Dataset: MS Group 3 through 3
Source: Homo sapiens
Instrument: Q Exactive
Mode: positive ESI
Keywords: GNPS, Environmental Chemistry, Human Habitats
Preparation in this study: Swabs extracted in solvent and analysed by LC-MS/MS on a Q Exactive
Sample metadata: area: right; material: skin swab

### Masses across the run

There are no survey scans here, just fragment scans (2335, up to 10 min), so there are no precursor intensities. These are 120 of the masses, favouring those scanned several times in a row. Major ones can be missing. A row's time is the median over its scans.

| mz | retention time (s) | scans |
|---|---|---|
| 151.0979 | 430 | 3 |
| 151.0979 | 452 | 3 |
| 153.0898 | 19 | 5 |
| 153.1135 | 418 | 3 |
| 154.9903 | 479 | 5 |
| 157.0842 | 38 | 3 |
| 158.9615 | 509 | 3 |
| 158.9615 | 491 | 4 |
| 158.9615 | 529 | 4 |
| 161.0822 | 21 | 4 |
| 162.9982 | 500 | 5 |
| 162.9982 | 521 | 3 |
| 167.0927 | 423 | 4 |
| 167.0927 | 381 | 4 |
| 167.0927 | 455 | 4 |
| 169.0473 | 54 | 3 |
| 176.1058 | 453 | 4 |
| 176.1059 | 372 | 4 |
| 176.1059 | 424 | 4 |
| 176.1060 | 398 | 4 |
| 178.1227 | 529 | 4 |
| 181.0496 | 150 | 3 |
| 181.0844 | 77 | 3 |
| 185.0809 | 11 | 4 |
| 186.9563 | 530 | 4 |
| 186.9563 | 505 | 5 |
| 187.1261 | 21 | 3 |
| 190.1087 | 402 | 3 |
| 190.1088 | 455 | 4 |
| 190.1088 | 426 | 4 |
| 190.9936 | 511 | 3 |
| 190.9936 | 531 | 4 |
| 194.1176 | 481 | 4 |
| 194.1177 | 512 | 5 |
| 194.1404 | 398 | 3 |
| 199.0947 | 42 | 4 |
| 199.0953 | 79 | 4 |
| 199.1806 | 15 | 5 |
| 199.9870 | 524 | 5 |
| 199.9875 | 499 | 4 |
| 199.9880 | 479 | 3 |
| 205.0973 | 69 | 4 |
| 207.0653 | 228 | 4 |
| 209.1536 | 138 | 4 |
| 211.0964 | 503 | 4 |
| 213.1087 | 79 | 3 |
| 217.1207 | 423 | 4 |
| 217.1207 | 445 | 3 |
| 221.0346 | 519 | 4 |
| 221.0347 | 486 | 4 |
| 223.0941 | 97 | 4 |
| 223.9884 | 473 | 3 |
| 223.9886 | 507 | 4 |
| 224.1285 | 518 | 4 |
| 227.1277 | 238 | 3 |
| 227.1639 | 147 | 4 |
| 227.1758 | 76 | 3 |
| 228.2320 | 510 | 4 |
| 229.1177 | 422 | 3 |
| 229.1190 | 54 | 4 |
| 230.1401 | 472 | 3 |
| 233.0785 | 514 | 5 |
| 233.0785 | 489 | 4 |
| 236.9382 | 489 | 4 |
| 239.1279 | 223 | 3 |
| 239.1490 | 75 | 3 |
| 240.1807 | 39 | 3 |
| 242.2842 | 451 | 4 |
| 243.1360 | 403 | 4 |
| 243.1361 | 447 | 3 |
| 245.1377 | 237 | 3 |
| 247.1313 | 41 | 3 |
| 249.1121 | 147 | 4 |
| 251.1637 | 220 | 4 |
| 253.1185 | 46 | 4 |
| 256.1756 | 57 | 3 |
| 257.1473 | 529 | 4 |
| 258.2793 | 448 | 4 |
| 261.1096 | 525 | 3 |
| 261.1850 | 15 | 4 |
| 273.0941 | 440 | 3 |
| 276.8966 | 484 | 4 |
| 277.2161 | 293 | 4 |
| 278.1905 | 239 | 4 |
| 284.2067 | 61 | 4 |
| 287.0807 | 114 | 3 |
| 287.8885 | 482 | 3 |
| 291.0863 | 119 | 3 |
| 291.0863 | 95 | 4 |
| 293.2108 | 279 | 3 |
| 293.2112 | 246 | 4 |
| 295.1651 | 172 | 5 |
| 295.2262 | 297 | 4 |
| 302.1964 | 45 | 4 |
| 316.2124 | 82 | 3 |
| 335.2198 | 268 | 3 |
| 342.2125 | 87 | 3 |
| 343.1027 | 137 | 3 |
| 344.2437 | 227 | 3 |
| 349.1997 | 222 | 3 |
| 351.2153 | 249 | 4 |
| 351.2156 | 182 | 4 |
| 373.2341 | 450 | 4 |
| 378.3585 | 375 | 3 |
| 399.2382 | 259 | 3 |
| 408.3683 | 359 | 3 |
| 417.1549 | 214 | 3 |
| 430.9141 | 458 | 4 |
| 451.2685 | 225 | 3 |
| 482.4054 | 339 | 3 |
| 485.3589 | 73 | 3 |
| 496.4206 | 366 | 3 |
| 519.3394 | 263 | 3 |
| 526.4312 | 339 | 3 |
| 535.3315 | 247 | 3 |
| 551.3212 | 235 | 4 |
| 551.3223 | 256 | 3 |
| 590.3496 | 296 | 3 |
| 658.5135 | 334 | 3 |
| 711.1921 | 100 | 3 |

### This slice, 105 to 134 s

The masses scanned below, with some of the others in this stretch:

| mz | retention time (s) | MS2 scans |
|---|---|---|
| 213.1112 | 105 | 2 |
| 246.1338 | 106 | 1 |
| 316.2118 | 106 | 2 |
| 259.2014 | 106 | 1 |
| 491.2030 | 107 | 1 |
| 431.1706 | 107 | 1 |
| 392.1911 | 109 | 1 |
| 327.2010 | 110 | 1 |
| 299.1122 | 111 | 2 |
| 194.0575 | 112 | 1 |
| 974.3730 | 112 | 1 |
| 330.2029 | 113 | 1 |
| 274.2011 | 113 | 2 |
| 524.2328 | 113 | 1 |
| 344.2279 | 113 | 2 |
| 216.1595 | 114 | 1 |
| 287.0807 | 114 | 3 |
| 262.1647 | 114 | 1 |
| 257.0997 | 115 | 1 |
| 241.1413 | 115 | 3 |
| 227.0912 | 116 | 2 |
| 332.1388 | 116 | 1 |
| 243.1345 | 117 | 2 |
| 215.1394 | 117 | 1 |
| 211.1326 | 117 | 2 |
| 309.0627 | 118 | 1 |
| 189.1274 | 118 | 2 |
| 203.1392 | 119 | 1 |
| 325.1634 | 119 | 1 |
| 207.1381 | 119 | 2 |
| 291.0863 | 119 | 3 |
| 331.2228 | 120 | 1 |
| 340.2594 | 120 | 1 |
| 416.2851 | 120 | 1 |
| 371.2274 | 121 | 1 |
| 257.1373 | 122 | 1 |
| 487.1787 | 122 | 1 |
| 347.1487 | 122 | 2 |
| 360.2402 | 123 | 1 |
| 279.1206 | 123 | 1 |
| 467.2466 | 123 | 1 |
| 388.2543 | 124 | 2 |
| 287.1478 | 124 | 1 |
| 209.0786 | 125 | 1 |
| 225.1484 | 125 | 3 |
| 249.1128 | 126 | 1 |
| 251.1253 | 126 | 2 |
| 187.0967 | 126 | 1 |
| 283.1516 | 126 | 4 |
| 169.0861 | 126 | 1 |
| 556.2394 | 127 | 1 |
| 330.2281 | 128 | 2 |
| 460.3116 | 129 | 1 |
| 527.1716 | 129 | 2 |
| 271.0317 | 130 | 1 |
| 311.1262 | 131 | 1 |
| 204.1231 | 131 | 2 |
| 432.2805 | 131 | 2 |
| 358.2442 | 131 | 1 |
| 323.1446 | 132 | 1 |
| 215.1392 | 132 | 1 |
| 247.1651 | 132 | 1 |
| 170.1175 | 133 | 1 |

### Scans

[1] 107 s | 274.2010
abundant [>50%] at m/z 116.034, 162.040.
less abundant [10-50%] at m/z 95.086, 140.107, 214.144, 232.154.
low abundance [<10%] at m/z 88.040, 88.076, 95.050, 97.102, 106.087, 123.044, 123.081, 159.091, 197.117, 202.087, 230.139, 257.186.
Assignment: Tentative composition C14H28NO4+. This scan alone may not settle the call.
Annotated peaks: 95.050 C6H7O+ | 95.086 C7H11+ | 97.102 C7H13+ | 123.044 C7H7O2+ | 197.117 C11H17O3+ | 214.144 C11H20NO3+ (C3H8O lost) | 230.139 C11H20NO4+ (C3H8 lost) | 232.154 C11H22NO4+ (C3H6 lost)

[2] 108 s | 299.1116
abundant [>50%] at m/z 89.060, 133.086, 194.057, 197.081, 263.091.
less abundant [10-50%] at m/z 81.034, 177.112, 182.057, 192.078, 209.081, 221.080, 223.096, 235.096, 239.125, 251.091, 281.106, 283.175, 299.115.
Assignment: Likely formula C14H18O7 ([M+H]+, ion C14H19O7+).
Annotated peaks: 81.034 C5H5O+ | 89.060 C4H9O2+ | 133.086 C6H13O3+ | 182.057 C9H10O4+• | 192.078 C11H12O3+• | 194.057 C10H10O4+• | 197.081 C10H13O4+ | 209.081 C11H13O4+ (C3H6O3 lost) | 221.080 C12H13O4+ (C2H6O3 lost) | 223.096 C12H15O4+ (C2H4O3 lost) | 235.096 C13H15O4+ (CH2O2 + H2O lost) | 251.091 C13H15O5+ (CH4O2 lost) | 263.091 C14H15O5+ (2 H2O lost) | 299.115 precursor

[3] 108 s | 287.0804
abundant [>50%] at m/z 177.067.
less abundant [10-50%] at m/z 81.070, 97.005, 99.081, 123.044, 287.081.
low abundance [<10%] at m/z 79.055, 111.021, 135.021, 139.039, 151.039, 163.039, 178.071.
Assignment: Likely CCC1(COP(C)(=O)OC)COP(C)(=O)OC1 (C9H20O6P2, [M+H]+).
Structure candidates for C9H20O6P2 [M+H]+, most likely first: CCC1(COP(C)(=O)OC)COP(C)(=O)OC1 76% | none of these 24%
Annotated peaks: 81.070 C6H9+ | 97.005 CH6O3P+ | 99.081 C6H11O+ | 111.021 C2H8O3P+ | 123.044 C7H7O2+ | 135.021 C4H8O3P+ | 139.039 C7H7O3+ | 163.039 C9H7O3+ | 177.067 C7H14O3P+ | 287.081 precursor

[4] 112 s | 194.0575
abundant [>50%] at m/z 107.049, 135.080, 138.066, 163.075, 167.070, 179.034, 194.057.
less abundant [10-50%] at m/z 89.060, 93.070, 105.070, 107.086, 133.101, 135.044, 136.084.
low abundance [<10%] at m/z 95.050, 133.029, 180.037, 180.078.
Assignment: Fragments with one fitting formula: 138.066 C6H8N3O+, 95.050 C6H7O+, 89.060 C4H9O2+. Formula: undetermined. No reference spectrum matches.

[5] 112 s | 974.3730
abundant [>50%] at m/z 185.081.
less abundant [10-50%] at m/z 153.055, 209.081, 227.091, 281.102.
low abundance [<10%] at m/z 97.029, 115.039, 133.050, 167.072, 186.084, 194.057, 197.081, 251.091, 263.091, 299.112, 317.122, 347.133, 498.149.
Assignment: Tentative composition C40H64NO26+.
Annotated peaks: 97.029 C5H5O2+ | 115.039 C5H7O3+ | 133.050 C5H9O4+ | 153.055 C8H9O3+ | 185.081 C9H13O4+ | 197.081 C10H13O4+ | 209.081 C11H13O4+ | 227.091 C11H15O5+ | 251.091 C13H15O5+ | 263.091 C14H15O5+ | 281.102 C14H17O6+ | 299.112 C14H19O7+ | 317.122 C14H21O8+ | 498.149 C36H20NO2+

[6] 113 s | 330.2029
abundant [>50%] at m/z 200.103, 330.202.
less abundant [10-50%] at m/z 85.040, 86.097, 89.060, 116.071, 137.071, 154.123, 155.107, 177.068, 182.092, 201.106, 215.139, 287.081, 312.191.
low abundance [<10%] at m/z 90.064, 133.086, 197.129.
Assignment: Tentative formulas, best first: C15H28N3O5+ 0.82. The first would be C15H27N3O5 as [M+H]+. Under C15H28N3O5+: assigned ions: 312.191 C15H26N3O4+, 215.139 C10H19N2O3+, 200.103 C8H14N3O3+, 197.129 C10H17N2O2+, 182.092 C8H12N3O2+, 155.107 C9H15O2+, 154.123 C9H16NO+, 137.071 C7H9N2O+, 133.086 C6H13O3+, 116.071 C5H10NO2+, 89.060 C4H9O2+, 86.097 C5H12N+, 85.040 C3H5N2O+. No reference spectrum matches.

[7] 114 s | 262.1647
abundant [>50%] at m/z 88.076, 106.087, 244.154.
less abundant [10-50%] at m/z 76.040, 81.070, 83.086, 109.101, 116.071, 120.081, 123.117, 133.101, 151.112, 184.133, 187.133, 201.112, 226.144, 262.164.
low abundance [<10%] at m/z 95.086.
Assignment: Composition C12H24NO5+; not identified further.
Annotated peaks: 76.040 C2H6NO2+ | 81.070 C6H9+ | 83.086 C6H11+ | 88.076 C4H10NO+ | 95.086 C7H11+ | 106.087 C4H12NO2+ | 109.101 C8H13+ | 116.071 C5H10NO2+ | 120.081 C8H10N+ | 123.117 C9H15+ | 133.101 C10H13+ | 151.112 C10H15O+ | 184.133 C10H18NO2+ (C2H6O3 lost) | 187.133 C10H19O3+ (C2H5NO2 lost) | 201.112 C10H17O4+ (C2H7NO lost) | 226.144 C12H20NO3+ (2 H2O lost) | 244.154 C12H22NO4+ (H2O lost) | 262.164 precursor

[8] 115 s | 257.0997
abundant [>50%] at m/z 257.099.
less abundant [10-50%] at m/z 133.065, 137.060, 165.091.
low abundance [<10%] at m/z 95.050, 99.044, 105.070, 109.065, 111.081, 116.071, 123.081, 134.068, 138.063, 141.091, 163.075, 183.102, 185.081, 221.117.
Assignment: Fragments with one fitting formula: 116.071 C5H10NO2+, 111.081 C7H11O+, 105.070 C8H9+, 99.044 C5H7O2+, 95.050 C6H7O+. Tentative formulas, best first: C10H18NaO6+ 0.12. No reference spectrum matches.

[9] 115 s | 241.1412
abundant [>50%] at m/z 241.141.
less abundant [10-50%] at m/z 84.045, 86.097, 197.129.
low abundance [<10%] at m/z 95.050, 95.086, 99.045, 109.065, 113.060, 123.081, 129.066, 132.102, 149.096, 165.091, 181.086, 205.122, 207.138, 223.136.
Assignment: Fragments with one fitting formula: 86.097 C5H12N+. Formula: undetermined. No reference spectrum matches.

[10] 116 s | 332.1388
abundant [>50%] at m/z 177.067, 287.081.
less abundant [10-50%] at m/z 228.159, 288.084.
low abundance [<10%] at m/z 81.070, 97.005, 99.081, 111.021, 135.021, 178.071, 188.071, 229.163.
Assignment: Mass differences fit C2H7N to 287.081. Formula: undetermined. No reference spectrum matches.

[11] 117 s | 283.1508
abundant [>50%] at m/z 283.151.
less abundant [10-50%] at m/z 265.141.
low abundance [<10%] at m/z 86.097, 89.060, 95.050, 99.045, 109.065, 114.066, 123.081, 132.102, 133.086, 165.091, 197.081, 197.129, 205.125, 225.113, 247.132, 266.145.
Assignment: Mass differences fit H2O to 265.141. Tentative formulas, best first: C11H19N6O3+ 0.61. The first would be C11H18N6O3 as [M+H]+. Under C11H19N6O3+: fragments: 265.141 C11H17N6O2+, 132.102 C6H14NO2+, 114.066 C4H8N3O+, 109.065 C7H9O+, 99.045 C5H7O2+, 95.050 C6H7O+, 86.097 C5H12N+. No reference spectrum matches.

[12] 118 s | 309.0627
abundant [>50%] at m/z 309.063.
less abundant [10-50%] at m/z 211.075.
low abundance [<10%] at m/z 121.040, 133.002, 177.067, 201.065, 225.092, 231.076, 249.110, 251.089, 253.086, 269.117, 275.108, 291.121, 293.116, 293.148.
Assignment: Comes out with scan 3, and the two masses fit one molecule, C9H20O6P2, as [M+H]+ there and [M+Na]+ here. That would make the ion C9H20NaO6P2+.

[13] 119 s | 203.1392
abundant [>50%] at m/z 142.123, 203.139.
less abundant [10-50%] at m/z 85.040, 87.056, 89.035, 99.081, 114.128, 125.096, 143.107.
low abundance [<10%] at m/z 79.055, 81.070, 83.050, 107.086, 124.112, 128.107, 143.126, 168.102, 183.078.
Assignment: Composition C9H19N2O3+; not identified further.
Annotated peaks: 79.055 C6H7+ | 81.070 C6H9+ | 83.050 C5H7O+ | 85.040 C3H5N2O+ | 87.056 C3H7N2O+ | 89.035 C2H5N2O2+ | 99.081 C6H11O+ | 107.086 C8H11+ | 114.128 C7H16N+ (C2H3NO3 lost) | 124.112 C8H14N+ (CH5NO3 lost) | 128.107 C7H14NO+ (C2H5NO2 lost) | 142.123 C8H16NO+ (CH3NO2 lost) | 143.107 C8H15O2+ (CH4N2O lost) | 168.102 C9H14NO2+ (H2O + NH3 lost) | 203.139 precursor

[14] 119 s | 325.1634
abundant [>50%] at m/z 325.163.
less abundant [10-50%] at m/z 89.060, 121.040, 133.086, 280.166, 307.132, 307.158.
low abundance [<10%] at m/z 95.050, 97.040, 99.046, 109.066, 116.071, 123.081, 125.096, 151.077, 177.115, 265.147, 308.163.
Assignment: Tentative composition C15H26NaO6+. This scan alone may not settle the call.

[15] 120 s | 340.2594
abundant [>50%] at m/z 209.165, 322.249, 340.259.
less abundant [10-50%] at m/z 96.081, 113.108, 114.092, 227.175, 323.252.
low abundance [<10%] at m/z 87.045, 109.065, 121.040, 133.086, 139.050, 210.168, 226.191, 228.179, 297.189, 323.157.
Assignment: [M+H]+ of C18H33N3O3; best candidate, uncertain: O=C1CCCCCNC(=O)CCCCCNC(=O)CCCCCN1.
Structure candidates, most likely first: O=C1CCCCCNC(=O)CCCCCNC(=O)CCCCCN1 as [M+H]+ 52% | 6-[6-(6-aminohexanoylamino)hexanoylamino]hexanoic acid, NCCCCCC(=O)NCCCCCC(=O)NCCCCCC(=O)O as [M+H-H2O]+ 4% | none of these 44%
Annotated peaks: 96.081 C6H10N+ | 113.108 C6H13N2+ | 114.092 C6H12NO+ | 121.040 C6H5N2O+ | 139.050 C6H7N2O2+ | 209.165 C12H21N2O+ | 226.191 C12H24N3O+ | 227.175 C12H23N2O2+ | 322.249 C18H32N3O2+ (H2O lost) | 340.259 precursor

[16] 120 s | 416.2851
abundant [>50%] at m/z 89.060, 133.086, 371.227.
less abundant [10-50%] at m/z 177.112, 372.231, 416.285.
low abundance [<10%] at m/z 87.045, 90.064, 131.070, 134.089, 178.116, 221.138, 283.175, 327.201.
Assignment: Likely formula C18H38O9 ([M+NH4]+, ion C18H42NO9+).
Structure candidates for C18H38O9 [M+NH4]+, most likely first: 3,6,9,12,15,18,21,24-octaoxahexacosan-1-ol, CCOCCOCCOCCOCCOCCOCCOCCOCCO 41% | none of these 59%
Annotated peaks: 87.045 C4H7O2+ | 89.060 C4H9O2+ | 133.086 C6H13O3+ | 177.112 C8H17O4+ | 221.138 C10H21O5+ | 283.175 C12H27O7+ | 327.201 C14H31O8+ (C4H11NO lost) | 371.227 C16H35O9+ (C2H7N lost) | 416.285 precursor

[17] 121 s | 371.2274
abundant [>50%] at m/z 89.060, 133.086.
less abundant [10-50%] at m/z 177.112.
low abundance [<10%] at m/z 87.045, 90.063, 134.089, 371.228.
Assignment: Composition C16H35O9+; not identified further. Class: Organooxygen compounds.
Annotated peaks: 89.060 C4H9O2+ | 133.086 C6H13O3+ | 177.112 C8H17O4+ | 371.228 precursor

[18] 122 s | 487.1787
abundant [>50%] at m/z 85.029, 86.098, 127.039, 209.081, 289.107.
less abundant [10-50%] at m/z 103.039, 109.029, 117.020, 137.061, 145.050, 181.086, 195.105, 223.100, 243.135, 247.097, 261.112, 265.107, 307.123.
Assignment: Fragments with one fitting formula: 127.039 C6H7O3+, 109.029 C6H5O2+, 103.039 C4H7O3+, 85.029 C4H5O2+. Formula: undetermined. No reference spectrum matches.

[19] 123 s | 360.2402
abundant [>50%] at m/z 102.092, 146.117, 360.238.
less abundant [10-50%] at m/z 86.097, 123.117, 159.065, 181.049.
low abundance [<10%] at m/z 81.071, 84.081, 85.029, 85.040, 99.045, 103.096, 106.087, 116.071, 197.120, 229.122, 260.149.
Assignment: Fragments with one fitting formula: 123.117 C9H15+, 116.071 C5H10NO2+, 106.087 C4H12NO2+, 102.092 C5H12NO+, 99.045 C5H7O2+, 86.097 C5H12N+, 85.040 C3H5N2O+, 85.029 C4H5O2+, 84.081 C5H10N+. Formula: undetermined. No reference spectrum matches.

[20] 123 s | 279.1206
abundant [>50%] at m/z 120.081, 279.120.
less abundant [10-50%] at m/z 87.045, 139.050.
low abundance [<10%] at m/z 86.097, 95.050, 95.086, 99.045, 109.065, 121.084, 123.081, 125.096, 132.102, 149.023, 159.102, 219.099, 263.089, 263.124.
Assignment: Fragments with one fitting formula: 120.081 C8H10N+, 109.065 C7H9O+, 99.045 C5H7O2+, 95.086 C7H11+, 95.050 C6H7O+, 87.045 C4H7O2+, 86.097 C5H12N+. Formula: undetermined. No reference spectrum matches.

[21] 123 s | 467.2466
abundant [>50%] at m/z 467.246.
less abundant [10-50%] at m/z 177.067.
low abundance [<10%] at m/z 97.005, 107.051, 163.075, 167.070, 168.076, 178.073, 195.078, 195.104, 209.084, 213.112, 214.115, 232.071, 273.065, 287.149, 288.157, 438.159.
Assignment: Likely formula C19H40O11 ([M+Na]+, ion C19H40NaO11+). This ion alone may not settle the call.
Annotated peaks: 163.075 C10H11O2+ | 167.070 C9H11O3+ | 213.112 C11H17O4+ | 467.246 precursor

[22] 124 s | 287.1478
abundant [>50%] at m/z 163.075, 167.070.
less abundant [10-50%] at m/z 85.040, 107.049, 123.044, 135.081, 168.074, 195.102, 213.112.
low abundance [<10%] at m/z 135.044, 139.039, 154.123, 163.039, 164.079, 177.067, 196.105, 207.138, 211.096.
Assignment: Likely formula C14H22O6 ([M+H]+, ion C14H23O6+).
Structure candidates for C14H22O6 [M+H]+, most likely first: COc1cc(CCCO)cc(OC)c1OC(CO)CO 14% | none of these 86%
Annotated peaks: 107.049 C7H7O+ | 123.044 C7H7O2+ | 135.044 C8H7O2+ | 135.081 C9H11O+ | 139.039 C7H7O3+ | 167.070 C9H11O3+ | 195.102 C11H15O3+ (C3H8O3 lost) | 207.138 C13H19O2+ (CH4O4 lost) | 211.096 C11H15O4+ (C3H8O2 lost) | 213.112 C11H17O4+ (C3H6O2 lost)

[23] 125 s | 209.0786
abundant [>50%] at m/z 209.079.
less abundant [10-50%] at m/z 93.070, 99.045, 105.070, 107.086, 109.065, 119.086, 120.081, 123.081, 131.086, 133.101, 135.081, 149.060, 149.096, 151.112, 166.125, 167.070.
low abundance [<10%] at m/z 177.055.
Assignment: Fragments with one fitting formula: 109.065 C7H9O+, 107.086 C8H11+, 99.045 C5H7O2+, 93.070 C7H9+. Formula: undetermined. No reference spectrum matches.

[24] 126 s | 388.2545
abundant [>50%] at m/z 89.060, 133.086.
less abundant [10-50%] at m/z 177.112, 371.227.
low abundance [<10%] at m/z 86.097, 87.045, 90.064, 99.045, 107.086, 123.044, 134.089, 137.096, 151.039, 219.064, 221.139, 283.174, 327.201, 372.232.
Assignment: Likely Octaethylene glycol, OCCOCCOCCOCCOCCOCCOCCOCCO (C16H34O9, [M+NH4]+). Class: Organooxygen compounds.
Structure candidates for C16H34O9 [M+NH4]+, most likely first: Octaethylene glycol, OCCOCCOCCOCCOCCOCCOCCOCCO 88% | none of these 12%
Annotated peaks: 87.045 C4H7O2+ | 89.060 C4H9O2+ | 123.044 C7H7O2+ | 133.086 C6H13O3+ | 137.096 C9H13O+ | 177.112 C8H17O4+ | 283.174 C12H27O7+ | 327.201 C14H31O8+ (C2H7NO lost) | 371.227 C16H35O9+ (NH3 lost)

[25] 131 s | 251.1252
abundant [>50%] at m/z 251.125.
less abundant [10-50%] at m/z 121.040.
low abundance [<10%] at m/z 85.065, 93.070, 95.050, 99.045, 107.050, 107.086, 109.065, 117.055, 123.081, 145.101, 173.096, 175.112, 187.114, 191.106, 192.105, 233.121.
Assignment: Likely formula C12H20O4 ([M+Na]+, ion C12H20NaO4+).
Annotated peaks: 85.065 C5H9O+ | 93.070 C7H9+ | 95.050 C6H7O+ | 99.045 C5H7O2+ | 107.050 C7H7O+ | 107.086 C8H11+ | 109.065 C7H9O+ | 117.055 C5H9O3+ | 145.101 C11H13+ | 173.096 C12H13O+ | 175.112 C12H15O+ | 191.106 C12H15O2+ | 251.125 precursor

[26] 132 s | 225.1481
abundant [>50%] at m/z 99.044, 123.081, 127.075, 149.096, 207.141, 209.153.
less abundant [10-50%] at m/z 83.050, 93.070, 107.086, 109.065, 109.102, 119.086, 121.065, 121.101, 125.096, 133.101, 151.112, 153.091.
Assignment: Likely formula C13H20O3 ([M+H]+, ion C13H21O3+).
Annotated peaks: 83.050 C5H7O+ | 93.070 C7H9+ | 99.044 C5H7O2+ | 107.086 C8H11+ | 109.065 C7H9O+ | 109.102 C8H13+ | 119.086 C9H11+ | 121.065 C8H9O+ | 121.101 C9H13+ | 127.075 C7H11O2+ (C6H10O lost) | 133.101 C10H13+ (C3H8O3 lost) | 149.096 C10H13O+ (C3H8O2 lost) | 151.112 C10H15O+ (C3H6O2 lost) | 153.091 C9H13O2+ (C4H8O lost)

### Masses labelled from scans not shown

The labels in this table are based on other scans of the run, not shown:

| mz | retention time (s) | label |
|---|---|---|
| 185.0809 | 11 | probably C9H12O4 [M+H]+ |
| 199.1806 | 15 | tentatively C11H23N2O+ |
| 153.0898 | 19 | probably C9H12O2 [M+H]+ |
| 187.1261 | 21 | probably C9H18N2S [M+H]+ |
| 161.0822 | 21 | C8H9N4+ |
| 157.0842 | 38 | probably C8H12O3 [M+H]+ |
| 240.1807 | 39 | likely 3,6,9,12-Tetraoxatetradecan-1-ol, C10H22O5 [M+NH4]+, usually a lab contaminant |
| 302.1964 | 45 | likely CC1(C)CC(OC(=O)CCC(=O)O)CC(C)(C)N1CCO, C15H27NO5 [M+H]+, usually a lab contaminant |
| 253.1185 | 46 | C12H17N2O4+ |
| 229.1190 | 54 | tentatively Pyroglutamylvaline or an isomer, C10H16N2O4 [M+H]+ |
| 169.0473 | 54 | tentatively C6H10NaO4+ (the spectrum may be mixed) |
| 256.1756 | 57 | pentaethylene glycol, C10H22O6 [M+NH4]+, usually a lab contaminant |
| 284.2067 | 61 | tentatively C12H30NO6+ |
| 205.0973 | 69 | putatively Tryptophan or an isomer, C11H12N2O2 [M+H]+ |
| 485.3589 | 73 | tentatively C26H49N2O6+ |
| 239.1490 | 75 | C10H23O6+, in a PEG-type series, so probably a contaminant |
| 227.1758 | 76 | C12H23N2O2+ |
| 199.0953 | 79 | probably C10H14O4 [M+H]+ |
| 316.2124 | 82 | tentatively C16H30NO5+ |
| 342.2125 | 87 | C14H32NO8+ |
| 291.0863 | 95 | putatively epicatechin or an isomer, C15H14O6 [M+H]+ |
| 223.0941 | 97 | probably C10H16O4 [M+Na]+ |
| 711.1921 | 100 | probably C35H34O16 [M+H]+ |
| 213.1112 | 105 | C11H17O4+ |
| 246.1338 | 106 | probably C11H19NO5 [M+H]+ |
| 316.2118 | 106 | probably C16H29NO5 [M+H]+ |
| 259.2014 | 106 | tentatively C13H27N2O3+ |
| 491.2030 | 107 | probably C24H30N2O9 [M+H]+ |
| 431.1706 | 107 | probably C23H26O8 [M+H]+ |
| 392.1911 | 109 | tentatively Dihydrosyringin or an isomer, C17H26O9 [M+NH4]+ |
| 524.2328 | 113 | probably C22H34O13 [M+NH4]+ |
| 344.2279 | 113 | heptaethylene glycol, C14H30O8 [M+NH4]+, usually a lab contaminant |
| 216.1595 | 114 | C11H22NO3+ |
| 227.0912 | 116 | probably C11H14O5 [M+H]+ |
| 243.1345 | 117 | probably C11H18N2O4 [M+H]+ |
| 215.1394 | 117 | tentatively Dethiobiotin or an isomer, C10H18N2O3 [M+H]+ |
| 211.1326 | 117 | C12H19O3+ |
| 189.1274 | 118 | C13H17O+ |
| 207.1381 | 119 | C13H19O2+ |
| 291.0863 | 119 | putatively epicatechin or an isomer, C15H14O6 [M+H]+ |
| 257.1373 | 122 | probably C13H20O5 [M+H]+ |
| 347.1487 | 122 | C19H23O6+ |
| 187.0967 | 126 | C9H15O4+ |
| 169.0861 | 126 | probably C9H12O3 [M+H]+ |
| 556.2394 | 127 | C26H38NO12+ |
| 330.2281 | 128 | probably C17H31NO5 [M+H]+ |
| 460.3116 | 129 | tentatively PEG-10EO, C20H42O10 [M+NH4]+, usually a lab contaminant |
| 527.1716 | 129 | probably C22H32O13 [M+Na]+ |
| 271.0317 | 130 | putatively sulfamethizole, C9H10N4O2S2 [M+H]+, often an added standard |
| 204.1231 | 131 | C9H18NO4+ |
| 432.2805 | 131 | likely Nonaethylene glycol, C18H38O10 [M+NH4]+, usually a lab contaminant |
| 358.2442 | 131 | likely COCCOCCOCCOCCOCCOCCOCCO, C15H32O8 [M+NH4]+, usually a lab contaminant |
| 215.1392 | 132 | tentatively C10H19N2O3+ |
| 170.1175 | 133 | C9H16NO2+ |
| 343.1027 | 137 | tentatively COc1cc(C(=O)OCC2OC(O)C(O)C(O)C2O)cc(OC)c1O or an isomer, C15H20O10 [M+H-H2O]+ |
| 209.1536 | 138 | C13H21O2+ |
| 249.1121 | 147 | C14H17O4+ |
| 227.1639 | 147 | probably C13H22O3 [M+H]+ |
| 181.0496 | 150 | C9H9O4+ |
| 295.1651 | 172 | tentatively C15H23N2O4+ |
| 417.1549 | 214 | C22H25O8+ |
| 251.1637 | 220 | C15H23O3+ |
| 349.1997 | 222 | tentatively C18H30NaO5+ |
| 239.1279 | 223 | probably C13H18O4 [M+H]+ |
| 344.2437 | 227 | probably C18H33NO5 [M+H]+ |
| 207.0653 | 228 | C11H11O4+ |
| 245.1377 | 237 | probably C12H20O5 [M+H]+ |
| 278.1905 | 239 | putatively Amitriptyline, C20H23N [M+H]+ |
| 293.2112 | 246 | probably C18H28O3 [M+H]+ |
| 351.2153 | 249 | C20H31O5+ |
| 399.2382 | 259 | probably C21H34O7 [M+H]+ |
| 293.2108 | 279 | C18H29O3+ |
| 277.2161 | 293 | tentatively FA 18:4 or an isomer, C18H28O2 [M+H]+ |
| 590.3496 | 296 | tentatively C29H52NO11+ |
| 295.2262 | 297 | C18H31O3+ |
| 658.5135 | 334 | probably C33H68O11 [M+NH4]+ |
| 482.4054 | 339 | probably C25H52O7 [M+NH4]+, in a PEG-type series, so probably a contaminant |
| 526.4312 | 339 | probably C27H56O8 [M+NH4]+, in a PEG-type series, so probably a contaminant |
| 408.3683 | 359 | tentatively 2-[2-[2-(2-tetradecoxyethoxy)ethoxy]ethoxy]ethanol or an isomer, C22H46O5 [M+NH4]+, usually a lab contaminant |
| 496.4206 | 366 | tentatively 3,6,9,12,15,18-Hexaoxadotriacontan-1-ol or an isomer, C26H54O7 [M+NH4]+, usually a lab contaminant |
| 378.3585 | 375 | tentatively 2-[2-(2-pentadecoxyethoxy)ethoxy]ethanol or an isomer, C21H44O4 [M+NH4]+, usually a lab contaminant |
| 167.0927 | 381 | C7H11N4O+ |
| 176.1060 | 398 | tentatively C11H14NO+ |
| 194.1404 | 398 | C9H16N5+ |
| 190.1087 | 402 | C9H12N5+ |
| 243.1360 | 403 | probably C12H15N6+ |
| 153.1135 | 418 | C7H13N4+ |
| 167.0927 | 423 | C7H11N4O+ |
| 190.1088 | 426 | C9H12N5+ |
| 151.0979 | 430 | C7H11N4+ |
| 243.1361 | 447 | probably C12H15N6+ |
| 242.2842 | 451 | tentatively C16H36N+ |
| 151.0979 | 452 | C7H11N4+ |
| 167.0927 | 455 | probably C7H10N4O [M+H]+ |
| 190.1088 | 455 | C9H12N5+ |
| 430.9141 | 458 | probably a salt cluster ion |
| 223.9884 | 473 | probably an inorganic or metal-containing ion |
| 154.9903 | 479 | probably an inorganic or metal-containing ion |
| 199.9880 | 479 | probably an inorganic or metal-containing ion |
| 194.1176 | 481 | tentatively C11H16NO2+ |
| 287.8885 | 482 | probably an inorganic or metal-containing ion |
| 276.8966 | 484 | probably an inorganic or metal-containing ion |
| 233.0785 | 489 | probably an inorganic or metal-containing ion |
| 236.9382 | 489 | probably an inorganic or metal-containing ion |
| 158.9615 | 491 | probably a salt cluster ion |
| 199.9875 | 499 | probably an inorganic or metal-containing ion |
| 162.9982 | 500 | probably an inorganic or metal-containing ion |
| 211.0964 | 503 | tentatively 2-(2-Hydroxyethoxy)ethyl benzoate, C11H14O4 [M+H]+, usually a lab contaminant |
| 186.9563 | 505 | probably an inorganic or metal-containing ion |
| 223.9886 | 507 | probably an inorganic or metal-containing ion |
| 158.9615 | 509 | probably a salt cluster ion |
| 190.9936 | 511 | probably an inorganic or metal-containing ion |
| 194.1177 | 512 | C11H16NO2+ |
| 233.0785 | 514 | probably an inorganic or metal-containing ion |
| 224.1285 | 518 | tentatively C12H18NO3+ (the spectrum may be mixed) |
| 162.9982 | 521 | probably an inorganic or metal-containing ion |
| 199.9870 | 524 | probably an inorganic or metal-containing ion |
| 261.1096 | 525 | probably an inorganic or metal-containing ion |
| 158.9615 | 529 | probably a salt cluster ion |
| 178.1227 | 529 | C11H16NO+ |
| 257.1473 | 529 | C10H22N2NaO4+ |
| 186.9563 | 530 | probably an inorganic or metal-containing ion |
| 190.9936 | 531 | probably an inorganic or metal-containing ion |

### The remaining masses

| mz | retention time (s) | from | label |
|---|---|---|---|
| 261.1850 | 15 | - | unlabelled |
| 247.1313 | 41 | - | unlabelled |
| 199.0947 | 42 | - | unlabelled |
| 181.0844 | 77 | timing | probably [M+H-H2O]+ of the molecule that gives 199.0953 (C10H14O4) |
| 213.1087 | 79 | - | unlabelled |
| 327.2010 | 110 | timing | probably [M+H]+ of the molecule that gives 344.2279 (heptaethylene glycol), usually a lab contaminant |
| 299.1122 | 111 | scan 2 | probably C14H18O7 [M+H]+ |
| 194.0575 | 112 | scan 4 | unlabelled |
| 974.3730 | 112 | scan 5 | tentatively C40H64NO26+ |
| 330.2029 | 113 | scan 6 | unlabelled |
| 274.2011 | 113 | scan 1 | tentatively C14H28NO4+ |
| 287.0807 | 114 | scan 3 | likely CCC1(COP(C)(=O)OC)COP(C)(=O)OC1, C9H20O6P2 [M+H]+, usually a lab contaminant |
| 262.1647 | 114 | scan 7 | C12H24NO5+ |
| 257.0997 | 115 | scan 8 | unlabelled |
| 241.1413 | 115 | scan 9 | unlabelled |
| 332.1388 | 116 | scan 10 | unlabelled |
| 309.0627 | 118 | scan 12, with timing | probably [M+Na]+ of the molecule that gives 287.0807 (likely CCC1(COP(C)(=O)OC)COP(C)(=O)OC1), usually a lab contaminant |
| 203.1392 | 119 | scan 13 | C9H19N2O3+ |
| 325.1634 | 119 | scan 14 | tentatively C15H26NaO6+ |
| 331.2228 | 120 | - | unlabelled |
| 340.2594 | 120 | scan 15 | tentatively O=C1CCCCCNC(=O)CCCCCNC(=O)CCCCCN1, C18H33N3O3 [M+H]+, usually a lab contaminant |
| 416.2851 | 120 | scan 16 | probably C18H38O9 [M+NH4]+, in a PEG-type series, so probably a contaminant |
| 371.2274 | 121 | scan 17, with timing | probably [M+H]+ of the molecule that gives 388.2543 (likely Octaethylene glycol), usually a lab contaminant |
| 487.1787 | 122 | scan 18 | unlabelled |
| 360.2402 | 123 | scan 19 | unlabelled |
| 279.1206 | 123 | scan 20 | unlabelled |
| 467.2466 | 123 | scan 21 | probably C19H40O11 [M+Na]+ |
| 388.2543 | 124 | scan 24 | likely Octaethylene glycol, C16H34O9 [M+NH4]+, usually a lab contaminant |
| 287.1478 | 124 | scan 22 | probably C14H22O6 [M+H]+ |
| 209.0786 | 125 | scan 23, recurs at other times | unlabelled (perhaps background, or a peak's tail) |
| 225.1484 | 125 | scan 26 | probably C13H20O3 [M+H]+ |
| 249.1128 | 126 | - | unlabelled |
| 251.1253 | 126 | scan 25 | probably C12H20O4 [M+Na]+ |
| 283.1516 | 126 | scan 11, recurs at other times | unlabelled (perhaps background, or a peak's tail) |
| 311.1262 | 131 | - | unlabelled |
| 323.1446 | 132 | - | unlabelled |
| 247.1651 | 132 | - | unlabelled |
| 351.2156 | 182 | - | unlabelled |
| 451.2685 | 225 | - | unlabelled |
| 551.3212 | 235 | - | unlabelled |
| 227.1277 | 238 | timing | probably [M+H-H2O]+ of the molecule that gives 245.1377 (C12H20O5) |
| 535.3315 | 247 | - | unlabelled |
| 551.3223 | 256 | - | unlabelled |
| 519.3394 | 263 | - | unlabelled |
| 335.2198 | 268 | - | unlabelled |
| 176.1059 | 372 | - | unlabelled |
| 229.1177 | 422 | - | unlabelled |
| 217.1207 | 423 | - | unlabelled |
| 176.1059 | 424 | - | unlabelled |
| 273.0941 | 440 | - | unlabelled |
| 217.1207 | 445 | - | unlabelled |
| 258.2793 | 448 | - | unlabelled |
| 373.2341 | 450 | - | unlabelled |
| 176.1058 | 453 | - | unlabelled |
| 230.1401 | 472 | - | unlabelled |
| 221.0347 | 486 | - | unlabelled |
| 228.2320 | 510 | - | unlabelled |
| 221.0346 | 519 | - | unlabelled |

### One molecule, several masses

- At 79 s, 2 masses probably come from one molecule, C10H14O4: 199.0953 [M+H]+ and 181.0844 [M+H-H2O]+.
- At 113 s, 2 masses probably come from one molecule, heptaethylene glycol (C14H30O8), usually a lab contaminant: 344.2279 [M+NH4]+ and 327.2010 [M+H]+.
- At 114 s, 2 masses probably come from one molecule, likely CCC1(COP(C)(=O)OC)COP(C)(=O)OC1 (C9H20O6P2), usually a lab contaminant: 287.0807 [M+H]+ and 309.0627 [M+Na]+.
- At 124 s, 2 masses probably come from one molecule, likely Octaethylene glycol (C16H34O9), usually a lab contaminant: 388.2543 [M+NH4]+ and 371.2274 [M+H]+.
- At 237 s, 2 masses probably come from one molecule, C12H20O5: 245.1377 [M+H]+ and 227.1277 [M+H-H2O]+.